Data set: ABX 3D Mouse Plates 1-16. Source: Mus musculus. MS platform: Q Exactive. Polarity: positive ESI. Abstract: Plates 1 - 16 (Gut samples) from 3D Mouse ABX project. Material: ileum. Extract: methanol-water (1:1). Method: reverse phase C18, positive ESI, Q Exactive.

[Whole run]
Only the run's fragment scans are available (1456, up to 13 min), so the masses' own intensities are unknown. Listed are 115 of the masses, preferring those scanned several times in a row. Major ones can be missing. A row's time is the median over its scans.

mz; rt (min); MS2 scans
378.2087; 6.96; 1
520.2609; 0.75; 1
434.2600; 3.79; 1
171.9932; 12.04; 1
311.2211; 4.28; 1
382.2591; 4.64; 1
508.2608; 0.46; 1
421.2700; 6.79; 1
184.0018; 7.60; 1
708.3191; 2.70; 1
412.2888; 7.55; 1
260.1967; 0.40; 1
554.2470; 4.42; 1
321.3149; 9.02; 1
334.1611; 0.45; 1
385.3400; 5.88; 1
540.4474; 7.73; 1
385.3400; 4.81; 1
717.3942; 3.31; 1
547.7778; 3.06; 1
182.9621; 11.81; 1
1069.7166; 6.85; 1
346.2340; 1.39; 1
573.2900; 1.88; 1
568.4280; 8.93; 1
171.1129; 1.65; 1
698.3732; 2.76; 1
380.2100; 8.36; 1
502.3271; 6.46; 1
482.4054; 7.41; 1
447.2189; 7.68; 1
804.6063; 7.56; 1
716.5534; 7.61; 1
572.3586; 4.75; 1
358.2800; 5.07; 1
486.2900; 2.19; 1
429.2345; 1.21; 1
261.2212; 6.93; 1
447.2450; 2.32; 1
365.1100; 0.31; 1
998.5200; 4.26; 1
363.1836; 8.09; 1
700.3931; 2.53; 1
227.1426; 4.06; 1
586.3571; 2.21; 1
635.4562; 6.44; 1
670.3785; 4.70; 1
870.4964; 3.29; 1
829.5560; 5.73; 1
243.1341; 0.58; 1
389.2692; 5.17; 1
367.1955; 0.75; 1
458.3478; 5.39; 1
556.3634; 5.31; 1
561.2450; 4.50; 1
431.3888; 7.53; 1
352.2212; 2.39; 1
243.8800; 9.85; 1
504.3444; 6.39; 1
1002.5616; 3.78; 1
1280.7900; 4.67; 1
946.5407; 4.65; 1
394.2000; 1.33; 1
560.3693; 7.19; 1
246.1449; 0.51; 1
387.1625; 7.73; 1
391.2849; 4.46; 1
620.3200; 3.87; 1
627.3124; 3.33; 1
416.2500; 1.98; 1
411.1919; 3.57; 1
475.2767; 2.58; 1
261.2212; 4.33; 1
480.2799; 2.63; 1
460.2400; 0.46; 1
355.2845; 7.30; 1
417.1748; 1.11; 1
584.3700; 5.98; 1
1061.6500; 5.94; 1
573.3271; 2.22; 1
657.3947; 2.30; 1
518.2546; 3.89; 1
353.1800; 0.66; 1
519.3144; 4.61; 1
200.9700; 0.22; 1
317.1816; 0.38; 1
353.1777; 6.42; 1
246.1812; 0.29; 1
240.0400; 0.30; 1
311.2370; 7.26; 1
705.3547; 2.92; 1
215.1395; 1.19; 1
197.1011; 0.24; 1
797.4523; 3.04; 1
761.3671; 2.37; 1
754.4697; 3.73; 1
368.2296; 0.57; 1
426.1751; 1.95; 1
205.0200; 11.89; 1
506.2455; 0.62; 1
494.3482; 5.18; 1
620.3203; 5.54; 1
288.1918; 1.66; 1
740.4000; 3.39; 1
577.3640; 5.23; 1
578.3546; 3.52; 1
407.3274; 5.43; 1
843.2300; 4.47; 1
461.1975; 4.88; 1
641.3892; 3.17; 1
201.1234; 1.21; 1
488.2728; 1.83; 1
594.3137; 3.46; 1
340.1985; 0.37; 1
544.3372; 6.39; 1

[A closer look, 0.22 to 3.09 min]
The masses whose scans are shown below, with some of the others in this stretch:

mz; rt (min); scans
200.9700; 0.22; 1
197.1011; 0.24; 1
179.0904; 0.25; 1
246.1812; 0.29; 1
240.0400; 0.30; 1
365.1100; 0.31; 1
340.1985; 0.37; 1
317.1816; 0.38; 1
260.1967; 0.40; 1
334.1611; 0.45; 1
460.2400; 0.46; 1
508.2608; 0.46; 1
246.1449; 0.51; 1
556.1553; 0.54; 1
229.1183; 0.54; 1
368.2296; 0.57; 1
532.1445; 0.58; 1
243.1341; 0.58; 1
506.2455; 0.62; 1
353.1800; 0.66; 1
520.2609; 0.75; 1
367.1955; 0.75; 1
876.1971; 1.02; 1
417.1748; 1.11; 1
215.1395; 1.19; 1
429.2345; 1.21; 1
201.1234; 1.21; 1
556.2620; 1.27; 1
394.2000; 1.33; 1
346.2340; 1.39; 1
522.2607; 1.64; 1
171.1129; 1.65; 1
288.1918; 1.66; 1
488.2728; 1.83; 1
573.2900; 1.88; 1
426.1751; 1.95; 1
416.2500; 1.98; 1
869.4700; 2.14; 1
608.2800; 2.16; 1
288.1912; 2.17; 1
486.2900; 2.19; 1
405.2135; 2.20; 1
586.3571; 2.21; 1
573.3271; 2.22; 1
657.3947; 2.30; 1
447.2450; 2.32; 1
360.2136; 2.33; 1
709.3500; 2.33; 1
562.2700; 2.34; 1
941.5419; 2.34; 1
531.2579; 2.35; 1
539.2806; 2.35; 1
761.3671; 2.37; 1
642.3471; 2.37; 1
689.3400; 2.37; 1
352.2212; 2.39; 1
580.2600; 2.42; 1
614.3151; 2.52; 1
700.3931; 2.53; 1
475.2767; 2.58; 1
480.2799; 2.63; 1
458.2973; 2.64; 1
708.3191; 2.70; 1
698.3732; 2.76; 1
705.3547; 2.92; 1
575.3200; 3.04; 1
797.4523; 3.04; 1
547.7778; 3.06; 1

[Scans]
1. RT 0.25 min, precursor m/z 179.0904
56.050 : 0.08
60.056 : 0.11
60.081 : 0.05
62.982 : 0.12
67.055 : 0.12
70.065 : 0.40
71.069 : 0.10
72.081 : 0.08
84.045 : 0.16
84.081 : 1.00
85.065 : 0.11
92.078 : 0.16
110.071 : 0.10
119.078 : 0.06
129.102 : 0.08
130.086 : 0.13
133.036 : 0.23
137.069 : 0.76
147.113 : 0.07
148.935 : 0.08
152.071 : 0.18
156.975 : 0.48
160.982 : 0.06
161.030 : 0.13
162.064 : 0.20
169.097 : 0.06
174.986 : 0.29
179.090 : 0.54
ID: Composition C6H12N4NaO+; not identified further. Another ion of the same compound would help confirm this.
Peak formulas, by exact mass: 56.050 = C3H6N+ | 60.081 = C3H10N+ | 70.065 = C4H8N+ | 72.081 = C4H10N+ | 84.045 = C4H6NO+ (loss of C2H6N3Na) | 84.081 = C5H10N+ (loss of CH2N3NaO) | 110.071 = C5H8N3+ (loss of CH4NNaO) | 137.069 = C5H10N2NaO+ (loss of CH2N2) | 162.064 = C6H9N3NaO+ (loss of NH3) | 179.090 = C6H12N4NaO+ (precursor)

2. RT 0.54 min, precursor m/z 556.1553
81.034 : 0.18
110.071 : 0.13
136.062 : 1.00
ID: Composition C20H27N7O10P+; not identified further.
Peak formulas, by exact mass: 81.034 = C5H5O+ | 110.071 = C5H8N3+ | 136.062 = C5H6N5+

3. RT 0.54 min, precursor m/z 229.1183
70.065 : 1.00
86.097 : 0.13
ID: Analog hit: H-Pro-Val-OH | CC(C)C(NC(=O)C1CCCN1)C(=O)O | [M+H]+ | delta +13.9793 | +O -H2. Likely C10H16N2O4, observed as [M+H]+. Reads as CH2 oxidized to a carbonyl. The formula is firmer than the structure.
Peak formulas, by exact mass: 70.065 = C4H8N+ | 86.097 = C5H12N+

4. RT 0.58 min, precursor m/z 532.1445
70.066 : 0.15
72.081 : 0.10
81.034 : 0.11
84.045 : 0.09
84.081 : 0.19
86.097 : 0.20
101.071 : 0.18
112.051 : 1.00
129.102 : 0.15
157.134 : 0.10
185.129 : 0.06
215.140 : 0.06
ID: By mass alone: 157.134 C8H17N2O+, 112.051 C4H6N3O+, 101.071 C4H9N2O+, 86.097 C5H12N+, 84.081 C5H10N+, 84.045 C4H6NO+, 81.034 C5H5O+, 72.081 C4H10N+, 70.066 C4H8N+.

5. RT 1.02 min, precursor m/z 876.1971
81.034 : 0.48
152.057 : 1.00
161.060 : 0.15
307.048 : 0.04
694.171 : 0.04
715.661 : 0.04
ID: Likely formula C30H39N9O18P2 ([M+H]+, ion C30H40N9O18P2+). Class: Pyrimidine nucleotides.
Peak formulas, by exact mass: 81.034 = C5H5O+ | 152.057 = C5H6N5O+
Structure candidates for C30H39N9O18P2 [M+H]+, most likely first: Cc1cn(C2CC(OP(=O)(O)OCC3OC(n4cc(C)c(=O)[nH]c4=O)CC3OP(=O)(O)OCC3OC(n4cnc5c(=O)[nH]c(N)nc54)CC3O)C(CO)O2)c(=O)[nH]c1=O 16% | Cc1cn(C2CC(O)C(COP(=O)(O)OC3CC(n4cnc5c(=O)[nH]c(N)nc54)OC3COP(=O)(O)OC3CC(n4cc(C)c(=O)[nH]c4=O)OC3CO)O2)c(=O)[nH]c1=O 12% | Cc1cn(C2CC(O)C(COP(=O)(O)OC3CC(n4cc(C)c(=O)[nH]c4=O)OC3COP(=O)(O)OC3CC(n4cnc5c(=O)[nH]c(N)nc54)OC3CO)O2)c(=O)[nH]c1=O (in silico) 3% | not listed 69%

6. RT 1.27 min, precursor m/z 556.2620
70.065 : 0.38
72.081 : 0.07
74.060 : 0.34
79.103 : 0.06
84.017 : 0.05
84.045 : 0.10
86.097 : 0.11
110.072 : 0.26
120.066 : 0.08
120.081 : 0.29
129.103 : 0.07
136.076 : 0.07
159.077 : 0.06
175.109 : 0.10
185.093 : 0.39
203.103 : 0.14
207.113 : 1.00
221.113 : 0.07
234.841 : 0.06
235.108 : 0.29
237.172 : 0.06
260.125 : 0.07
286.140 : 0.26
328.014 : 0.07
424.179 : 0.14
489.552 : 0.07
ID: Likely formula C24H37N5O10 ([M+H]+, ion C24H38N5O10+).
Peak formulas, by exact mass: 70.065 = C4H8N+ | 72.081 = C4H10N+ | 74.060 = C3H8NO+ | 84.045 = C4H6NO+ | 86.097 = C5H12N+ | 110.072 = C5H8N3+ | 120.066 = C4H10NO3+ | 120.081 = C8H10N+ | 136.076 = C8H10NO+ | 159.077 = C6H11N2O3+ | 185.093 = C8H13N2O3+ | 203.103 = C8H15N2O4+ | 207.113 = C11H15N2O2+ | 235.108 = C12H15N2O3+ | 237.172 = C12H21N4O+ | 260.125 = C10H18N3O5+ | 286.140 = C12H20N3O5+ | 424.179 = C15H28N4O10+•
Structure candidates for C24H37N5O10 [M+H]+, most likely first: CC(O)C(NC(=O)C(NC(=O)C(NC(=O)C(Cc1ccccc1)NC(=O)C(N)CO)C(C)O)C(C)O)C(=O)O 50% | CC(NC(=O)C(N)Cc1ccc(O)cc1)C(=O)NC(C(=O)NC(C(=O)NC(C(=O)O)C(C)O)C(C)O)C(C)O (in silico) 4% | not listed 46%

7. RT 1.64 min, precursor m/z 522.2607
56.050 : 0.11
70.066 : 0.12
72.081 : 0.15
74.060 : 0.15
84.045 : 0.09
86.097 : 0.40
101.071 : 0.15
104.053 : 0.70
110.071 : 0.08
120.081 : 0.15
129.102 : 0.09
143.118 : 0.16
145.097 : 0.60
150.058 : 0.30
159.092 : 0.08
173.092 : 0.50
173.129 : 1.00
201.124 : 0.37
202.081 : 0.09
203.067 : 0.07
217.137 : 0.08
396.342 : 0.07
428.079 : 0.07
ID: Likely formula C21H39N5O8S ([M+H]+, ion C21H40N5O8S+).
Peak formulas, by exact mass: 56.050 = C3H6N+ | 70.066 = C4H8N+ | 72.081 = C4H10N+ | 74.060 = C3H8NO+ | 84.045 = C4H6NO+ | 86.097 = C5H12N+ | 101.071 = C4H9N2O+ | 104.053 = C4H10NS+ | 110.071 = C5H8N3+ | 120.081 = C8H10N+ | 143.118 = C7H15N2O+ | 145.097 = C6H13N2O2+ | 150.058 = C5H12NO2S+ | 159.092 = C10H11N2+ | 173.092 = C7H13N2O3+ | 173.129 = C8H17N2O2+ | 201.124 = C9H17N2O3+ | 203.067 = C7H11N2O5+ | 217.137 = C10H21N2OS+

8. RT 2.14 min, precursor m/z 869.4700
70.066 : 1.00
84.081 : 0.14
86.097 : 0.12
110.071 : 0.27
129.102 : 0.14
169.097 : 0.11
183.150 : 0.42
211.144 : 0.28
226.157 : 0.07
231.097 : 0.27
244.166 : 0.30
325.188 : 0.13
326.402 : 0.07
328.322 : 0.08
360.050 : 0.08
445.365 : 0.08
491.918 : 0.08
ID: Likely formula C38H64N10O13 ([M+H]+, ion C38H65N10O13+).
Peak formulas, by exact mass: 70.066 = C4H8N+ | 84.081 = C5H10N+ | 86.097 = C5H12N+ | 110.071 = C5H8N3+ | 169.097 = C8H13N2O2+ | 183.150 = C10H19N2O+ | 211.144 = C11H19N2O2+ | 244.166 = C11H22N3O3+ | 328.322 = C20H42NO2+
Structure candidates for C38H64N10O13 [M+H]+, most likely first: CC(C)CC(NC(=O)C1CCCN1C(=O)C(C)NC(=O)C(CCC(=O)O)NC(=O)C(N)C(C)O)C(=O)NC(CC(N)=O)C(=O)N1CCCC1C(=O)NC(CCCCN)C(=O)O 17% | CCC(C)C(NC(=O)C1CCCN1C(=O)C(C)NC(=O)C(CCC(=O)O)NC(=O)C(N)C(C)O)C(=O)NC(CC(N)=O)C(=O)N1CCCC1C(=O)NC(CCCCN)C(=O)O (in silico) 3% | not listed 80%

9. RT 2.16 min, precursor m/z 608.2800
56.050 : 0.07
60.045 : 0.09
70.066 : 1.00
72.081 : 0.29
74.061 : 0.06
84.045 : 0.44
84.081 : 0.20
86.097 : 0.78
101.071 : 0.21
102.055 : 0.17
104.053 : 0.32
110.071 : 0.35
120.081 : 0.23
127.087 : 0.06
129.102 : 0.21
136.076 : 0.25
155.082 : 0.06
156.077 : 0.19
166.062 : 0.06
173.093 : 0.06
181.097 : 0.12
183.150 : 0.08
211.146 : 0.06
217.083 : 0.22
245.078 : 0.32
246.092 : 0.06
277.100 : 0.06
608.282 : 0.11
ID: Likely formula C25H43N7O8 ([M+K]+, ion C25H43KN7O8+). Another ion of the same compound would help confirm this.
Peak formulas, by exact mass: 56.050 = C3H6N+ | 60.045 = C2H6NO+ | 70.066 = C4H8N+ | 72.081 = C4H10N+ | 74.061 = C3H8NO+ | 84.045 = C4H6NO+ | 84.081 = C5H10N+ | 86.097 = C5H12N+ | 101.071 = C4H9N2O+ | 102.055 = C4H8NO2+ | 110.071 = C5H8N3+ | 120.081 = C8H10N+ | 127.087 = C6H11N2O+ | 136.076 = C8H10NO+ | 155.082 = C7H11N2O2+ | 156.077 = C6H10N3O2+ | 173.093 = C7H13N2O3+ | 181.097 = C9H13N2O2+ | 183.150 = C10H19N2O+ | 211.146 = C11H24KO+ | 246.092 = C17H12NO+ | 608.282 = C25H43KN7O8+ (precursor)

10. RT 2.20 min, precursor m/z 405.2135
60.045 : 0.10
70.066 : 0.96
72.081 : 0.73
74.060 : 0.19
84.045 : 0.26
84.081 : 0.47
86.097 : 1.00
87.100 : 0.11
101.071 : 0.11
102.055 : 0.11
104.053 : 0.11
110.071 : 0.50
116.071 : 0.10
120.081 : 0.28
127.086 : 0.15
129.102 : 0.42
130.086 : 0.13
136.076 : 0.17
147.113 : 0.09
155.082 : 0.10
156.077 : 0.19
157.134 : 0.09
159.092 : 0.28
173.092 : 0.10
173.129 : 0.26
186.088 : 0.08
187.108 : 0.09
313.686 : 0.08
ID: Composition C20H29N4O5+; not identified further. Another ion of the same compound would help confirm this.
Peak formulas, by exact mass: 60.045 = C2H6NO+ | 70.066 = C4H8N+ | 72.081 = C4H10N+ | 74.060 = C3H8NO+ | 84.045 = C4H6NO+ | 84.081 = C5H10N+ | 86.097 = C5H12N+ | 101.071 = C4H9N2O+ | 102.055 = C4H8NO2+ | 110.071 = C5H8N3+ | 116.071 = C5H10NO2+ | 120.081 = C8H10N+ | 127.086 = C6H11N2O+ | 130.086 = C6H12NO2+ | 136.076 = C8H10NO+ | 147.113 = C6H15N2O2+ | 155.082 = C7H11N2O2+ | 156.077 = C6H10N3O2+ | 157.134 = C8H17N2O+ | 159.092 = C10H11N2+ | 173.092 = C7H13N2O3+ | 173.129 = C8H17N2O2+ | 186.088 = C7H12N3O3+ | 187.108 = C8H15N2O3+

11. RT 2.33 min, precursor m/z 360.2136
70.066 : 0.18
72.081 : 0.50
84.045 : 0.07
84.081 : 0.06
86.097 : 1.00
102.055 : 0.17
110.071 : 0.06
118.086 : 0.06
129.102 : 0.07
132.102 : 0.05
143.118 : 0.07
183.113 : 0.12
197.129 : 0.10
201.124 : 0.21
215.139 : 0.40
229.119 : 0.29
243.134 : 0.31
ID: Likely formula C16H29N3O6 ([M+H]+, ion C16H30N3O6+).
Peak formulas, by exact mass: 70.066 = C4H8N+ | 72.081 = C4H10N+ | 84.045 = C4H6NO+ | 84.081 = C5H10N+ | 86.097 = C5H12N+ | 102.055 = C4H8NO2+ | 110.071 = C5H8N3+ | 118.086 = C5H12NO2+ | 132.102 = C6H14NO2+ | 143.118 = C7H15N2O+ | 183.113 = C9H15N2O2+ | 197.129 = C10H17N2O2+ | 201.124 = C9H17N2O3+ | 215.139 = C10H19N2O3+ | 229.119 = C10H17N2O4+ | 243.134 = C11H19N2O4+
Structure candidates for C16H29N3O6 [M+H]+, most likely first: Val-Glu-Ile, CCC(C)C(NC(=O)C(CCC(=O)O)NC(=O)C(N)C(C)C)C(=O)O 7% | Glu-Val-Ile, CCC(C)C(NC(=O)C(NC(=O)C(N)CCC(=O)O)C(C)C)C(=O)O 3% | not listed 90%

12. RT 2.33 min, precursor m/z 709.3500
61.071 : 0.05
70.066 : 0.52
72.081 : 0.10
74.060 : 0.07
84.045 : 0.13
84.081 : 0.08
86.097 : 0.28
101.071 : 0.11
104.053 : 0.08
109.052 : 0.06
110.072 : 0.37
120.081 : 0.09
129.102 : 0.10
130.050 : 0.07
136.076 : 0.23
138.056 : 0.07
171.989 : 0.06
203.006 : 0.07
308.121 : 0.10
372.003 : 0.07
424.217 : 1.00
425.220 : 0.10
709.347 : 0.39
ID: By mass alone: 138.056 C7H8NO2+, 136.076 C8H10NO+, 130.050 C5H8NO3+, 120.081 C8H10N+, 110.072 C5H8N3+, 101.071 C4H9N2O+, 86.097 C5H12N+, 84.081 C5H10N+, 84.045 C4H6NO+, 74.060 C3H8NO+, 72.081 C4H10N+, 70.066 C4H8N+.

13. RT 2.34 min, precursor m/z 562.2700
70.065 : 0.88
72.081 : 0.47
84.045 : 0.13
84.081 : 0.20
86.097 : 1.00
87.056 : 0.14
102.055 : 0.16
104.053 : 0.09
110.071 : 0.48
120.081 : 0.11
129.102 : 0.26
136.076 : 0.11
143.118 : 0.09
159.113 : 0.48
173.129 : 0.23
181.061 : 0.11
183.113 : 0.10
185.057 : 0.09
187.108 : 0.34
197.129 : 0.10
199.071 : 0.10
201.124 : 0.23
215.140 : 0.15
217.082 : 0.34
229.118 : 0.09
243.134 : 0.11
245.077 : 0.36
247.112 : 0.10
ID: Tentative composition C23H40N5O11+.
Peak formulas, by exact mass: 70.065 = C4H8N+ | 72.081 = C4H10N+ | 84.045 = C4H6NO+ | 84.081 = C5H10N+ | 86.097 = C5H12N+ | 87.056 = C3H7N2O+ | 102.055 = C4H8NO2+ | 110.071 = C5H8N3+ | 120.081 = C8H10N+ | 136.076 = C8H10NO+ | 143.118 = C7H15N2O+ | 159.113 = C7H15N2O2+ | 173.129 = C8H17N2O2+ | 181.061 = C8H9N2O3+ | 183.113 = C9H15N2O2+ | 185.057 = C7H9N2O4+ | 187.108 = C8H15N2O3+ | 197.129 = C10H17N2O2+ | 199.071 = C8H11N2O4+ | 201.124 = C9H17N2O3+ | 215.140 = C10H19N2O3+ | 217.082 = C8H13N2O5+ | 229.118 = C10H17N2O4+ | 243.134 = C11H19N2O4+ | 245.077 = C9H13N2O6+ | 247.112 = C18H15O+

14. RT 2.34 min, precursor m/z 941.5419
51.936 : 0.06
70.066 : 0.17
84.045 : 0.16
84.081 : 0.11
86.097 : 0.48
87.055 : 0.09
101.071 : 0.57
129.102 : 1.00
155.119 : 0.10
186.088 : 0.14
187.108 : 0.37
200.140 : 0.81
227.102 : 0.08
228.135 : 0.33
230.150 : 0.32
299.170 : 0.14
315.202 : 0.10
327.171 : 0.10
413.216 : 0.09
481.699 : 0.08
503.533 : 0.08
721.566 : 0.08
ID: Tentative composition C41H73N12O13+.
Peak formulas, by exact mass: 70.066 = C4H8N+ | 84.045 = C4H6NO+ | 84.081 = C5H10N+ | 86.097 = C5H12N+ | 87.055 = C3H7N2O+ | 101.071 = C4H9N2O+ | 155.119 = C8H15N2O+ | 186.088 = C7H12N3O3+ | 187.108 = C8H15N2O3+ | 200.140 = C9H18N3O2+ | 227.102 = C10H15N2O4+ | 228.135 = C10H18N3O3+ | 230.150 = C10H20N3O3+ | 327.171 = C19H23N2O3+

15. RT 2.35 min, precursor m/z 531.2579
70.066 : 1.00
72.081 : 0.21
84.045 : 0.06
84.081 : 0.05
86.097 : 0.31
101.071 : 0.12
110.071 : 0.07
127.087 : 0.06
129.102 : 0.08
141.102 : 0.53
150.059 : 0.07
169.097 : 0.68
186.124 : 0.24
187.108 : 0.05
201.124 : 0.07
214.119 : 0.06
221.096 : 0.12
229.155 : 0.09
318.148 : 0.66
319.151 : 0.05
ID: Tentative composition C22H39N6O7S+.
Peak formulas, by exact mass: 70.066 = C4H8N+ | 72.081 = C4H10N+ | 84.045 = C4H6NO+ | 84.081 = C5H10N+ | 86.097 = C5H12N+ | 101.071 = C4H9N2O+ | 110.071 = C5H8N3+ | 127.087 = C6H11N2O+ | 141.102 = C7H13N2O+ | 150.059 = C5H12NO2S+ | 169.097 = C8H13N2O2+ | 186.124 = C8H16N3O2+ | 187.108 = C8H15N2O3+ | 201.124 = C9H17N2O3+ | 214.119 = C9H16N3O3+ | 229.155 = C11H21N2O3+
Structure candidates for C22H38N6O7S [M+H]+, most likely first: CSCCC(NC(=O)C(C)NC(=O)C1CCCN1C(=O)C(NC(=O)C(N)CC(N)=O)C(C)C)C(=O)O (in silico) 17% | not listed 83%

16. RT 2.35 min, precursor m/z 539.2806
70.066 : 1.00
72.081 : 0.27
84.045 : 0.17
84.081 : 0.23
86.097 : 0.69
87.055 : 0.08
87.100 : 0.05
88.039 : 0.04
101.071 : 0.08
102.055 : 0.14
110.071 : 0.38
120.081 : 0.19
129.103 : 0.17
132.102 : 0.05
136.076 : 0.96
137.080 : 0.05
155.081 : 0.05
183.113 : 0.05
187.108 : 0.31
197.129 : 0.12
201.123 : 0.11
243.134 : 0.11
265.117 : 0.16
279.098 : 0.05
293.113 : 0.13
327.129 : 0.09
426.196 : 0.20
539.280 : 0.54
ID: Tentative composition C24H39N6O8+. Another ion of the same compound would help confirm this.
Peak formulas, by exact mass: 70.066 = C4H8N+ | 72.081 = C4H10N+ | 84.045 = C4H6NO+ | 84.081 = C5H10N+ | 86.097 = C5H12N+ | 87.055 = C3H7N2O+ | 88.039 = C3H6NO2+ | 101.071 = C4H9N2O+ | 102.055 = C4H8NO2+ | 110.071 = C5H8N3+ | 120.081 = C8H10N+ | 132.102 = C6H14NO2+ | 136.076 = C8H10NO+ | 155.081 = C7H11N2O2+ | 183.113 = C9H15N2O2+ | 187.108 = C8H15N2O3+ | 197.129 = C10H17N2O2+ | 201.123 = C9H17N2O3+ | 243.134 = C11H19N2O4+ | 293.113 = C14H17N2O5+ | 327.129 = C13H19N4O6+ | 539.280 = C24H39N6O8+ (precursor)

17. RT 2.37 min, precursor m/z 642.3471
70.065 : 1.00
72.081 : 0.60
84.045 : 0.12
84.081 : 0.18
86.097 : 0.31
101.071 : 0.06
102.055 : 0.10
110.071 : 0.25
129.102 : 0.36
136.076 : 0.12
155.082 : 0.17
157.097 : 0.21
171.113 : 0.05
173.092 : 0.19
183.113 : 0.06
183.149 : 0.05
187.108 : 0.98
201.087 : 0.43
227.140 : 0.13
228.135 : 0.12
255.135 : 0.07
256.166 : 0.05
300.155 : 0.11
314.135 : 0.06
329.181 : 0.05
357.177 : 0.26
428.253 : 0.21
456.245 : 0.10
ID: Tentative composition C32H52NO12+. This spectrum alone may not be enough to confirm it.

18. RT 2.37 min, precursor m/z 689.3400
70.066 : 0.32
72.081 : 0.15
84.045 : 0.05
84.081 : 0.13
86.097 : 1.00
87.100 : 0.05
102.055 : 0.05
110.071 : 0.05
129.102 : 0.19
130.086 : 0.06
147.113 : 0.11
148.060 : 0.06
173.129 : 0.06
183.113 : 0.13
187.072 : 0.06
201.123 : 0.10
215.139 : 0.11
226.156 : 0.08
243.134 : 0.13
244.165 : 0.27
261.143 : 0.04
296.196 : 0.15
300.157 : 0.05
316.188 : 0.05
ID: By mass alone: 173.129 C8H17N2O2+, 147.113 C6H15N2O2+, 102.055 C4H8NO2+, 86.097 C5H12N+, 84.081 C5H10N+, 72.081 C4H10N+, 70.066 C4H8N+.

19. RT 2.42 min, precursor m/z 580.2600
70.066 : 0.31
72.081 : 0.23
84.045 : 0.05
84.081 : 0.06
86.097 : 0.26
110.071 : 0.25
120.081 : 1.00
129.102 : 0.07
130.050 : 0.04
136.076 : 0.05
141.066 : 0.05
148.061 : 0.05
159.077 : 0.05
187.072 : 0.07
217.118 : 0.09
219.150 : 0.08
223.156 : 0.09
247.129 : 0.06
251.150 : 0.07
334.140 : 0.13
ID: Likely formula C26H37N5O10 ([M+H]+, ion C26H38N5O10+).
Peak formulas, by exact mass: 70.066 = C4H8N+ | 72.081 = C4H10N+ | 84.045 = C4H6NO+ | 84.081 = C5H10N+ | 86.097 = C5H12N+ | 110.071 = C5H8N3+ | 120.081 = C8H10N+ | 130.050 = C5H8NO3+ | 136.076 = C8H10NO+ | 141.066 = C6H9N2O2+ | 148.061 = C5H10NO4+ | 159.077 = C6H11N2O3+ | 187.072 = C7H11N2O4+ | 217.118 = C9H17N2O4+ | 219.150 = C13H19N2O+ | 223.156 = C11H19N4O+ | 247.129 = C10H19N2O5+ | 334.140 = C16H20N3O5+
Structure candidates for C26H37N5O10 [M+H]+, most likely first: CC(N)C(=O)NC(CC(=O)O)C(=O)NC(Cc1ccccc1)C(=O)NC(C(=O)NC(CCC(=O)O)C(=O)O)C(C)C (in silico) 16% | not listed 84%

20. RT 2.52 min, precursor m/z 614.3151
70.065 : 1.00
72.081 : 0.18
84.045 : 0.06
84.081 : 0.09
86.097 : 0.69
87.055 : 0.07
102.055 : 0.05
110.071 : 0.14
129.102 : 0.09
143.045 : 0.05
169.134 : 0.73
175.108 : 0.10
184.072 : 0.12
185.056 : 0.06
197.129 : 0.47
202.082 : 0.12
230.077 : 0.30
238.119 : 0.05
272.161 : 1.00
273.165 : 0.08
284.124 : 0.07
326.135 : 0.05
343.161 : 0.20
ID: Likely formula C26H43N7O10 ([M+H]+, ion C26H44N7O10+).
Peak formulas, by exact mass: 70.065 = C4H8N+ | 72.081 = C4H10N+ | 84.045 = C4H6NO+ | 84.081 = C5H10N+ | 86.097 = C5H12N+ | 87.055 = C3H7N2O+ | 102.055 = C4H8NO2+ | 110.071 = C5H8N3+ | 143.045 = C5H7N2O3+ | 169.134 = C9H17N2O+ | 175.108 = C7H15N2O3+ | 184.072 = C7H10N3O3+ | 185.056 = C7H9N2O4+ | 197.129 = C10H17N2O2+ | 202.082 = C7H12N3O4+ | 230.077 = C8H12N3O5+ | 238.119 = C11H16N3O3+ | 272.161 = C12H22N3O4+ | 284.124 = C12H18N3O5+

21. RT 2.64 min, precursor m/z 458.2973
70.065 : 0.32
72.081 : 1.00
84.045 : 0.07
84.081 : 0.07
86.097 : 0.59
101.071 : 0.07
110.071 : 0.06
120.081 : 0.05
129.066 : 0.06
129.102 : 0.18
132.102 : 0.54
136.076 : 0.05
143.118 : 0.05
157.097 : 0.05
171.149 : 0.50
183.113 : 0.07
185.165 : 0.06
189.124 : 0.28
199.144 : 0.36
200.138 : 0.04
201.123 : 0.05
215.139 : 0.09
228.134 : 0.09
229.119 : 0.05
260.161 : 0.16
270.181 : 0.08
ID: Likely formula C21H39N5O6 ([M+H]+, ion C21H40N5O6+).
Peak formulas, by exact mass: 70.065 = C4H8N+ | 72.081 = C4H10N+ | 84.045 = C4H6NO+ | 84.081 = C5H10N+ | 86.097 = C5H12N+ | 101.071 = C4H9N2O+ | 110.071 = C5H8N3+ | 120.081 = C8H10N+ | 129.066 = C5H9N2O2+ | 132.102 = C6H14NO2+ | 136.076 = C8H10NO+ | 143.118 = C7H15N2O+ | 157.097 = C7H13N2O2+ | 171.149 = C9H19N2O+ | 183.113 = C9H15N2O2+ | 185.165 = C10H21N2O+ | 189.124 = C8H17N2O3+ | 199.144 = C10H19N2O2+ | 201.123 = C9H17N2O3+ | 215.139 = C10H19N2O3+ | 228.134 = C10H18N3O3+ | 229.119 = C10H17N2O4+ | 260.161 = C11H22N3O4+ | 270.181 = C13H24N3O3+
Structure candidates for C21H39N5O6 [M+H]+, most likely first: CC(C)CC(NC(=O)CNC(=O)C(C)NC(=O)C(NC(=O)C(N)C(C)C)C(C)C)C(=O)O (in silico) 11% | not listed 89%

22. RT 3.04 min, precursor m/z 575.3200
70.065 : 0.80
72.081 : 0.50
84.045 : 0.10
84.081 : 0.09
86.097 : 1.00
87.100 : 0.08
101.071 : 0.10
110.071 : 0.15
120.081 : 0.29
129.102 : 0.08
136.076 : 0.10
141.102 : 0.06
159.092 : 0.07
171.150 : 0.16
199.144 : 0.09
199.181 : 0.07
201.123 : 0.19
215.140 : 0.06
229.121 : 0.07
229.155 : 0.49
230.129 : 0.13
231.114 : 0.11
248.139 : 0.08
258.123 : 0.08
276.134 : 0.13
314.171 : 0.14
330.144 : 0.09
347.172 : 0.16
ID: Likely formula C28H42N6O7 ([M+H]+, ion C28H43N6O7+).
Peak formulas, by exact mass: 70.065 = C4H8N+ | 72.081 = C4H10N+ | 84.045 = C4H6NO+ | 84.081 = C5H10N+ | 86.097 = C5H12N+ | 101.071 = C4H9N2O+ | 110.071 = C5H8N3+ | 120.081 = C8H10N+ | 136.076 = C8H10NO+ | 141.102 = C7H13N2O+ | 159.092 = C10H11N2+ | 171.150 = C9H19N2O+ | 199.144 = C10H19N2O2+ | 199.181 = C11H23N2O+ | 201.123 = C9H17N2O3+ | 215.140 = C10H19N2O3+ | 229.155 = C11H21N2O3+ | 230.129 = C13H16N3O+ | 231.114 = C13H15N2O2+ | 248.139 = C13H18N3O2+ | 276.134 = C14H18N3O3+ | 314.171 = C14H24N3O5+ | 347.172 = C17H23N4O4+

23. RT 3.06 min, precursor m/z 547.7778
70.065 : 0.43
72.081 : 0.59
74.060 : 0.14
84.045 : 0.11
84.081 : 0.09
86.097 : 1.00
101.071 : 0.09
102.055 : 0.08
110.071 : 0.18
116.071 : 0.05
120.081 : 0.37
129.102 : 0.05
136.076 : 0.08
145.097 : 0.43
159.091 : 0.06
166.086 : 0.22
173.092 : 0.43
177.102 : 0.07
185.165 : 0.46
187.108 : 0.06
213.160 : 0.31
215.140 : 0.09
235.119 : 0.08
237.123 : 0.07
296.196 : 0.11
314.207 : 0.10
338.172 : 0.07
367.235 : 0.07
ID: By mass alone: 173.092 C7H13N2O3+, 159.091 C10H11N2+, 145.097 C6H13N2O2+, 136.076 C8H10NO+, 120.081 C8H10N+, 116.071 C5H10NO2+, 110.071 C5H8N3+, 102.055 C4H8NO2+, 101.071 C4H9N2O+, 86.097 C5H12N+, 84.081 C5H10N+, 84.045 C4H6NO+, 74.060 C3H8NO+, 72.081 C4H10N+, 70.065 C4H8N+.

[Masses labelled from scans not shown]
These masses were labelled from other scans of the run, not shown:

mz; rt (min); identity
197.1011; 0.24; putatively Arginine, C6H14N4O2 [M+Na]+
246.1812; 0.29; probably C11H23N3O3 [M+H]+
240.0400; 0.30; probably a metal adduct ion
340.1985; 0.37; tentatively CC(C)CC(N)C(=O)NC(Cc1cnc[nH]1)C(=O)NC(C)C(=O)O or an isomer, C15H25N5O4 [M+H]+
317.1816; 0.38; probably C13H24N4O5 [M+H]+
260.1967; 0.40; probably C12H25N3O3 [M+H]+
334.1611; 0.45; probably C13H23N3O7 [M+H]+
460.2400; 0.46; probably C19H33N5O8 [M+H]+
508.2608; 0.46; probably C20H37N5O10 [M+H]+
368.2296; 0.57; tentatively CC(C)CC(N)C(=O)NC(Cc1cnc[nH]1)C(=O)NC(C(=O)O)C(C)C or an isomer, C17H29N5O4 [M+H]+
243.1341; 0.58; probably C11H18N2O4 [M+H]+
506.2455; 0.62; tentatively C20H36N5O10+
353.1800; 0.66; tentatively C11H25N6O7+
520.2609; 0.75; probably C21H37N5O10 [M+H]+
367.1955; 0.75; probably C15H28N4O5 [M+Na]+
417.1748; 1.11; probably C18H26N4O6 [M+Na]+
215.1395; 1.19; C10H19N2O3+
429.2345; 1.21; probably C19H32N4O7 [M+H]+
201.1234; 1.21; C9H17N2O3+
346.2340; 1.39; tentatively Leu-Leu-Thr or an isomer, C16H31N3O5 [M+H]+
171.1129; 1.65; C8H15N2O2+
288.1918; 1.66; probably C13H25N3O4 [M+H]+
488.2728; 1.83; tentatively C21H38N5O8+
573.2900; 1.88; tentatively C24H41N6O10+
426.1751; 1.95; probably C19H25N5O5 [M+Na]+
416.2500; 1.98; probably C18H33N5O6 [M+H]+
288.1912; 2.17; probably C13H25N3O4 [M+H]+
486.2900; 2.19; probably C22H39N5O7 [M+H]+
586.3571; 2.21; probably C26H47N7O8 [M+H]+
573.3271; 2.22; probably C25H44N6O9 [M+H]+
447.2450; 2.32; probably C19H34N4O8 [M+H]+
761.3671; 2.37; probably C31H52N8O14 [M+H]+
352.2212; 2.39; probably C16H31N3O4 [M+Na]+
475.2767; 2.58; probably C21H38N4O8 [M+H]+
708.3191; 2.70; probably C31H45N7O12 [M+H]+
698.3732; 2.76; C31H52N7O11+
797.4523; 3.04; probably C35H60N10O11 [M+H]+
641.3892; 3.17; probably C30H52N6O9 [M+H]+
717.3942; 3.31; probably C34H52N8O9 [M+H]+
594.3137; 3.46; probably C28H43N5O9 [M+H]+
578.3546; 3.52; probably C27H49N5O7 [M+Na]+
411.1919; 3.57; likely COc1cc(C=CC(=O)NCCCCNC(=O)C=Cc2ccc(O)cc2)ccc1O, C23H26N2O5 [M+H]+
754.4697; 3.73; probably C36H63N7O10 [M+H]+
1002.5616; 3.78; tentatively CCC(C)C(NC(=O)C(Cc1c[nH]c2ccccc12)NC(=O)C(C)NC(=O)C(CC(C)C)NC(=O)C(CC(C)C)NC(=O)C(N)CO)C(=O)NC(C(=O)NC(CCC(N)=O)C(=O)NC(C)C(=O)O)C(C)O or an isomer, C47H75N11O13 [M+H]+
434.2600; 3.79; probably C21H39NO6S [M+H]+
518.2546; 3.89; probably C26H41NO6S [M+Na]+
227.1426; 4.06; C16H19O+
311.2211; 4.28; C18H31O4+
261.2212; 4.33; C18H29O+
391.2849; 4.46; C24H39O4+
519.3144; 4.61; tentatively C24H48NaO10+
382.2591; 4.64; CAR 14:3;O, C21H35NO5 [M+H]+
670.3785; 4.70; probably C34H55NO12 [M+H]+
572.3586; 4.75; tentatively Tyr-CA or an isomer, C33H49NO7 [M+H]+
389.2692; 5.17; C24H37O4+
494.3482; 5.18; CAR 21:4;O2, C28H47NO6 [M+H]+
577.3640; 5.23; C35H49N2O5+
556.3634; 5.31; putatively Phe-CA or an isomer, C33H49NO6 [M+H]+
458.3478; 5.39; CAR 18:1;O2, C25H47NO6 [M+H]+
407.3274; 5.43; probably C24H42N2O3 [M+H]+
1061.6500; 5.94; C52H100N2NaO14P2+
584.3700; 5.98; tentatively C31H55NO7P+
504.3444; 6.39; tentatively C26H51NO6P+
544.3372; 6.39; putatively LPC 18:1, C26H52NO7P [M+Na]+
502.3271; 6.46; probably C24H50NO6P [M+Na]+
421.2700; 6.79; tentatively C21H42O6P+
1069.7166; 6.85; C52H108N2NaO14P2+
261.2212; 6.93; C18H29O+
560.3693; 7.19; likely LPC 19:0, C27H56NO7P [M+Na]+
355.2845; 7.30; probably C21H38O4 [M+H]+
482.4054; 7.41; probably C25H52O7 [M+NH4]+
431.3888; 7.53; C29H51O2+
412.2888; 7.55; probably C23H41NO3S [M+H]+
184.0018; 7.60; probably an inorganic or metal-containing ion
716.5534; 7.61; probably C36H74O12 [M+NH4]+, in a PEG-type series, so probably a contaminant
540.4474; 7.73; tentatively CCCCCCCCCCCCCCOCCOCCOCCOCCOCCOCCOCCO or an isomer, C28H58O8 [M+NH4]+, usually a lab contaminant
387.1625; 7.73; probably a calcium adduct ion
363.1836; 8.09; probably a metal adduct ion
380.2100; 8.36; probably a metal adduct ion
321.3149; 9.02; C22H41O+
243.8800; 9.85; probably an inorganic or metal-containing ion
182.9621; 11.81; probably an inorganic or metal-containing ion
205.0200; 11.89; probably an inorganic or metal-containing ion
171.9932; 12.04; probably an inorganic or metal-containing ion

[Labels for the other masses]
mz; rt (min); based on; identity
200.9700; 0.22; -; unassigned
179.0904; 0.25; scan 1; probably C6H12N4NaO+
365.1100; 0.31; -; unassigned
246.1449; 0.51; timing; probably [M+NH4]+ of the molecule that gives 229.1183 (C10H16N2O4)
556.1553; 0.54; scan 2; C20H27N7O10P+
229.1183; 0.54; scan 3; probably C10H16N2O4 [M+H]+
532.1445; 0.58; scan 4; unassigned
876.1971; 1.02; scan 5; probably C30H39N9O18P2 [M+H]+
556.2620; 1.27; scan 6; probably C24H37N5O10 [M+H]+
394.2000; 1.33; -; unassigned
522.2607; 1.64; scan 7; probably C21H39N5O8S [M+H]+
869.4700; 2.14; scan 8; probably C38H64N10O13 [M+H]+
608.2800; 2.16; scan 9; probably C25H43N7O8 [M+K]+
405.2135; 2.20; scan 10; probably C20H29N4O5+
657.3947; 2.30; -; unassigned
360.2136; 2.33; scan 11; probably C16H29N3O6 [M+H]+
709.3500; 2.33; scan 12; unassigned
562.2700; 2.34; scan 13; tentatively C23H40N5O11+
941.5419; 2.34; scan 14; tentatively C41H73N12O13+
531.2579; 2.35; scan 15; tentatively C22H39N6O7S+
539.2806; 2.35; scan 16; tentatively C24H39N6O8+
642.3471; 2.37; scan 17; tentatively C32H52NO12+
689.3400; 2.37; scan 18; unassigned
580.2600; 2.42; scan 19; probably C26H37N5O10 [M+H]+
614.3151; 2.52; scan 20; probably C26H43N7O10 [M+H]+
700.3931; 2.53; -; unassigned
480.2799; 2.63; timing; probably [M+Na]+ of the molecule that gives 458.2973 (C21H39N5O6)
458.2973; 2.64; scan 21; probably C21H39N5O6 [M+H]+
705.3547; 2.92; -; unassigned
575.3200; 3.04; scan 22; probably C28H42N6O7 [M+H]+
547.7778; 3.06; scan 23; unassigned
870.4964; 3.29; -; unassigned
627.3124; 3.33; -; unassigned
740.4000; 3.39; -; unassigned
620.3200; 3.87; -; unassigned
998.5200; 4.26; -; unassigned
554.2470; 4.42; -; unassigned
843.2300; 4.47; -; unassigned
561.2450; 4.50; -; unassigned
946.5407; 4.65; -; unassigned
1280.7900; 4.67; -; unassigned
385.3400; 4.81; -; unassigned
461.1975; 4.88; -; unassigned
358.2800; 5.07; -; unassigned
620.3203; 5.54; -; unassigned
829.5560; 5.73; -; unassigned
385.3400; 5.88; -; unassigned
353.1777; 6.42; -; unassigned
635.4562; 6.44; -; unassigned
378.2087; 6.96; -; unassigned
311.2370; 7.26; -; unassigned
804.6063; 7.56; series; probably a PEG-type polymer or detergent, one of a series with steps of C2H4O
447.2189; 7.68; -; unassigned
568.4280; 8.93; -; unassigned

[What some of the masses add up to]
- At 0.54 min, 2 masses probably come from one molecule, C10H16N2O4: 229.1183 [M+H]+ and 246.1449 [M+NH4]+.
- At 2.64 min, 2 masses probably come from one molecule, C21H39N5O6: 458.2973 [M+H]+ and 480.2799 [M+Na]+.